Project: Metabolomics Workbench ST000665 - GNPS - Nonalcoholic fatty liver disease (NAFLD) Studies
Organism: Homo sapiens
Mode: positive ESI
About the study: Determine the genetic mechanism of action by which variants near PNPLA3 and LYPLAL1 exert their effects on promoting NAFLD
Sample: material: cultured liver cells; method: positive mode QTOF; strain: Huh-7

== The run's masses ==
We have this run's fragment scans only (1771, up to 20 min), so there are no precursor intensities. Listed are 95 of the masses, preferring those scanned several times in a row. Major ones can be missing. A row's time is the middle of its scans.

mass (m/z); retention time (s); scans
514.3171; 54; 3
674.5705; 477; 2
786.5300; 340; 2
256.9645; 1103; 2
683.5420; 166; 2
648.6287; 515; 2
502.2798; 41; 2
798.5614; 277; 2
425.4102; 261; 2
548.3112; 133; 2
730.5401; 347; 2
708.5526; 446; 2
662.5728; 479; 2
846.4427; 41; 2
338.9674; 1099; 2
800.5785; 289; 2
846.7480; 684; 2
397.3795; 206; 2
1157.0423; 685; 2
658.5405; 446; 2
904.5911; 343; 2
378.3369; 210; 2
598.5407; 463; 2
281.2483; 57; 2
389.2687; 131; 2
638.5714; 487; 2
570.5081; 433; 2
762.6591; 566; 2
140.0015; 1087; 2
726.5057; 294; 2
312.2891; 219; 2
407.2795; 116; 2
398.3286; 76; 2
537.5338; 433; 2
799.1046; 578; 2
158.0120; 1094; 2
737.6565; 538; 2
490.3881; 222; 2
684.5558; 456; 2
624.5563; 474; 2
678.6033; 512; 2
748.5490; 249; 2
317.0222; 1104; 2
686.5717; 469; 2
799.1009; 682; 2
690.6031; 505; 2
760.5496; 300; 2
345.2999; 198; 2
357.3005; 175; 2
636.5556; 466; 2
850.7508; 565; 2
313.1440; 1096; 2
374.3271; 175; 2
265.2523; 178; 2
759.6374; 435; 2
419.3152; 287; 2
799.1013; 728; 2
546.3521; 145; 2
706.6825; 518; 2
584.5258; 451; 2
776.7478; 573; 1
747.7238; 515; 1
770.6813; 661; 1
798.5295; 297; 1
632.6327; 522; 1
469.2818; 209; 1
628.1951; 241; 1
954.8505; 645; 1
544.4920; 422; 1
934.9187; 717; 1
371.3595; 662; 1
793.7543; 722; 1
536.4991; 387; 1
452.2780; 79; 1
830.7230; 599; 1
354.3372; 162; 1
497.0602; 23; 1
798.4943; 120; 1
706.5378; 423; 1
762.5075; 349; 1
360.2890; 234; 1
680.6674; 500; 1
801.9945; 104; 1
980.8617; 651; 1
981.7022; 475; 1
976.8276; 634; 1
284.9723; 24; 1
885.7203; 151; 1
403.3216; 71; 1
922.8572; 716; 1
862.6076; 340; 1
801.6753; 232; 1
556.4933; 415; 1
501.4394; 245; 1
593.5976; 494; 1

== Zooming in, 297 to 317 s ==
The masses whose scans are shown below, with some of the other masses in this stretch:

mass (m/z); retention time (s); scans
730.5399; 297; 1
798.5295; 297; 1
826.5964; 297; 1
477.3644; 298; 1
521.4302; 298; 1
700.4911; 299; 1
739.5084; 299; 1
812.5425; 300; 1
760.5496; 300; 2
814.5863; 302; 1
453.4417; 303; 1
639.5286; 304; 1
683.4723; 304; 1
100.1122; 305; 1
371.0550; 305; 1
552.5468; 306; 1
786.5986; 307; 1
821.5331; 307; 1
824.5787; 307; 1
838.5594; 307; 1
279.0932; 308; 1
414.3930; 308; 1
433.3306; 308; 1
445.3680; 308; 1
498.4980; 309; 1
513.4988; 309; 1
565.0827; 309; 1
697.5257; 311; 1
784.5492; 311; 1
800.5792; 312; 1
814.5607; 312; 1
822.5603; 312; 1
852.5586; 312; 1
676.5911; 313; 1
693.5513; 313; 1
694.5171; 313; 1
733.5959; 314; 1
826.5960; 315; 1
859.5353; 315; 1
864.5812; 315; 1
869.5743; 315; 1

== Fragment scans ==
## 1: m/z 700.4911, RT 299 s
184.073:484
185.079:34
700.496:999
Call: Ion C38H71NO8P+, likely [M+H]+ of C38H70NO8P; structure open. Likely class: Glycerophospholipids.
Annotated peaks: 700.496 C38H71NO8P+ (precursor) | 184.073 C5H15NO4P+

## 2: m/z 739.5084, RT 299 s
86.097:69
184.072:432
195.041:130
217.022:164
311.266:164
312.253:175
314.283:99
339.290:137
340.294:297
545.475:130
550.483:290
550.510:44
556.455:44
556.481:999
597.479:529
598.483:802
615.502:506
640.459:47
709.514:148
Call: Ion formula probably C41H73NO8P+. The selected precursor is its M+1 isotope peak.

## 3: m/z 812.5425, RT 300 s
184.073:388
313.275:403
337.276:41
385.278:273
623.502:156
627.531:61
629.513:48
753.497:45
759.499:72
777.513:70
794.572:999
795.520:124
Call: Ion formula C44H79NO10P+; adduct and structure open. Likely class: Glycerophospholipids.
Annotated peaks: 795.520 C44H76O10P+ (NH3 lost) | 759.499 C44H72O8P+ (2 H2O + NH3 lost) | 629.513 C40H69O5+ | 627.531 C41H71O4+ | 385.278 C28H35N+• | 337.276 C21H37O3+ | 313.275 C19H37O3+ | 184.073 C5H15NO4P+

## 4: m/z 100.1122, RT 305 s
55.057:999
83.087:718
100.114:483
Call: Ion formula C6H14N+; adduct and structure open.

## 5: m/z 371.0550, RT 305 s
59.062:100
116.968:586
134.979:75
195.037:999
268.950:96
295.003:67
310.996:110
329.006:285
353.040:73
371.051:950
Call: Likely metal adduct ion.

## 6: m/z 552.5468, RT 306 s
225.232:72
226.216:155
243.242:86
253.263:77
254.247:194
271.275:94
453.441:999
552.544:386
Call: Candidate ion formulas, none certain: C34H70N3O2+, score 0.13. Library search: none.

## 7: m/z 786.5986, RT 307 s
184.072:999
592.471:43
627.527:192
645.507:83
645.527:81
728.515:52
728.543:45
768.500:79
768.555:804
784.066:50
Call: PC 36:2, C44H84NO8P, [M+H]+; phosphatidylcholine by its class-specific fragments. Only the total of carbons and double bonds is known.
Annotated peaks: 592.471 C32H67NO6P+

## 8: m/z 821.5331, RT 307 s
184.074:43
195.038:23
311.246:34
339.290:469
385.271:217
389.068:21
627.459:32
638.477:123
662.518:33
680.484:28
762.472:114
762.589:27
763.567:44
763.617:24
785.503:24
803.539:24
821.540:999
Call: Ion formula probably C46H78O10P+.
Annotated peaks: 821.540 C46H78O10P+ (precursor) | 385.271 C18H42O6P+ | 339.290 C21H39O3+

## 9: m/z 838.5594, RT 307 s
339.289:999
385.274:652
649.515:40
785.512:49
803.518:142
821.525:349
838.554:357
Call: Ion formula probably C46H81NO10P+.
Annotated peaks: 838.554 C46H81NO10P+ (precursor) | 785.512 C46H74O8P+ (2 H2O + NH3 lost) | 339.289 C21H39O3+

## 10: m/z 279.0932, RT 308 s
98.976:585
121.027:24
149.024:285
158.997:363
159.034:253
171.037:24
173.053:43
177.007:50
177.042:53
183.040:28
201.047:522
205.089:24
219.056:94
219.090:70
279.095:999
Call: Ion formula C18H16OP+; adduct and structure open.

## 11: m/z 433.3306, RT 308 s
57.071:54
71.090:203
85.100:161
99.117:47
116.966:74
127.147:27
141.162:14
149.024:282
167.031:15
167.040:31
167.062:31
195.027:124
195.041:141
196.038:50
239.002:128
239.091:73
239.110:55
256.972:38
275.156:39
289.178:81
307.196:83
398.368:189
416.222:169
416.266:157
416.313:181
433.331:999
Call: Ion C27H45O4+, likely [M+H]+ of C27H44O4; structure open.

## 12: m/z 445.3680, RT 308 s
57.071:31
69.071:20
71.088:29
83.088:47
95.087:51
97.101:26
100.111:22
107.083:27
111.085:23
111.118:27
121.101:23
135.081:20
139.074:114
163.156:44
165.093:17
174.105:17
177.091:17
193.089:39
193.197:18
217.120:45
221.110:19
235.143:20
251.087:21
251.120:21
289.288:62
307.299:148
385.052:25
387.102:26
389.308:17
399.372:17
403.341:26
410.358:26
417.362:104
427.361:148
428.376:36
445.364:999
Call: By mass alone: 163.156 C6H19N4O+, 135.081 C9H11O+, 121.101 C9H13+, 111.118 C8H15+, 97.101 C7H13+. Formula: undetermined. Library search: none.

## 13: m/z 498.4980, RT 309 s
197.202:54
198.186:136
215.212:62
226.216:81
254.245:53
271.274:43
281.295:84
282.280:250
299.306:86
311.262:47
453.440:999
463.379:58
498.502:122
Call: Neutral losses: C2H7N to 453.440. Candidate ion formulas, none certain: C30H64N3O2+, score 0.10. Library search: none.

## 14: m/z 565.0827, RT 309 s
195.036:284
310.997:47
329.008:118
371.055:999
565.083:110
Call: Candidate ion formulas, none certain: C27H22N2O8PS+, score 0.13. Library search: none.

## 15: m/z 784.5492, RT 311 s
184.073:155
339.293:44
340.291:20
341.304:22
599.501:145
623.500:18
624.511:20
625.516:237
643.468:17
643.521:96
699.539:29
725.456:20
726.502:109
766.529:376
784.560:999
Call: Ion formula probably C43H79NO9P+. Likely class: Glycerophospholipids.
Annotated peaks: 643.521 C41H72O3P+ | 643.468 C36H68O7P+ | 624.511 C37H71NO4P+ | 599.501 C39H67O4+ | 341.304 C21H41O3+ | 339.293 C24H37N+• | 184.073 C5H15NO4P+

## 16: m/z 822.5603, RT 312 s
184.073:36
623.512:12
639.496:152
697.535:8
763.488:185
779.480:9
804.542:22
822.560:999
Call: Ion C44H82NNaO9P+, likely [M+Na]+ of C44H82NO9P; structure open. Likely class: Glycerophospholipids.
Annotated peaks: 822.560 C44H82NNaO9P+ (precursor) | 763.488 C41H73NaO9P+ (C3H9N lost)

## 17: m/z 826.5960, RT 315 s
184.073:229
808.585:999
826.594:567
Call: Ion C46H85NO9P+, likely [M+H]+ of C46H84NO9P; structure open. Likely class: Glycerophospholipids.
Annotated peaks: 826.594 C46H85NO9P+ (precursor) | 808.585 C46H83NO8P+ (H2O lost) | 184.073 C5H15NO4P+

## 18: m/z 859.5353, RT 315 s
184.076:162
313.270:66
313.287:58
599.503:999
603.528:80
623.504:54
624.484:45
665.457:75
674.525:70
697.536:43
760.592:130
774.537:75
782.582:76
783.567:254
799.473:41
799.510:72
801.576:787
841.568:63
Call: Probably PI 36:4, C45H79O13P, as [M+H]+.

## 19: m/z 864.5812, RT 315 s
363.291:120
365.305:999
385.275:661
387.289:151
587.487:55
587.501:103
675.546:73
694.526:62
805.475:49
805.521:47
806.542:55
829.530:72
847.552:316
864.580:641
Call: Ion formula probably C48H83NO10P+.
Annotated peaks: 864.580 C48H83NO10P+ (precursor) | 847.552 C48H80O10P+ (NH3 lost) | 675.546 C42H76O4P+ | 587.501 C38H67O4+ | 387.289 C25H39O3+ | 385.275 C25H37O3+ | 365.305 C23H41O3+ | 363.291 C23H39O3+

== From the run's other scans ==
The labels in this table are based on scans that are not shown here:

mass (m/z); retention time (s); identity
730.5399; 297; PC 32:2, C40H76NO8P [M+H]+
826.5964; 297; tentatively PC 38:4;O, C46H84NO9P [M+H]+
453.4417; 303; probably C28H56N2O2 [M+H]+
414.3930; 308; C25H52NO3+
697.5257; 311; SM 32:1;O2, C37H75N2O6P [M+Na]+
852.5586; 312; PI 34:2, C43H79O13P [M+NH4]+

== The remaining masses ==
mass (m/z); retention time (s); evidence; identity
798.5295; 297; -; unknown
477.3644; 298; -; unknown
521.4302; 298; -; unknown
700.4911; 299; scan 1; probably C38H70NO8P [M+H]+
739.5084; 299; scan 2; perhaps an isotope peak of C41H73NO8P+
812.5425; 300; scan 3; C44H79NO10P+
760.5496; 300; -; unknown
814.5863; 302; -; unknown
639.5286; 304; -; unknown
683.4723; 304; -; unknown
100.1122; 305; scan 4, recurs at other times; probably C6H14N+ (perhaps background, or a peak's tail)
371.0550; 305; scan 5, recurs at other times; probably a metal adduct ion (perhaps background, or a peak's tail)
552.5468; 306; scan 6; unknown
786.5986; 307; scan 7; PC 36:2, C44H84NO8P [M+H]+
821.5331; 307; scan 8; tentatively C46H78O10P+
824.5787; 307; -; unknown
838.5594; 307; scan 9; tentatively C46H81NO10P+
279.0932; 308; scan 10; probably C18H16OP+
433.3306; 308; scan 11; probably C27H44O4 [M+H]+
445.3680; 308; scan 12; unknown
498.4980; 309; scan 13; unknown
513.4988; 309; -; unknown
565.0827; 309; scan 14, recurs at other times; unknown (perhaps background, or a peak's tail)
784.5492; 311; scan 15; tentatively C43H79NO9P+
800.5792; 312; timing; probably [M+H]+ of the molecule that gives 822.5603 (C44H82NO9P)
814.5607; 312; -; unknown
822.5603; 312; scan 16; probably C44H82NO9P [M+Na]+
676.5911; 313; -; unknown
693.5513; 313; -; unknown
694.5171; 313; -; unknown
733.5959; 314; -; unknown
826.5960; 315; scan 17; probably C46H84NO9P [M+H]+
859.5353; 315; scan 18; likely PI 36:4, C45H79O13P [M+H]+
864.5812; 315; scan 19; tentatively C48H83NO10P+
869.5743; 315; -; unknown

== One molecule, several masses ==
- At 312 s, 2 masses probably come from one molecule, C44H82NO9P: 822.5603 [M+Na]+ and 800.5792 [M+H]+.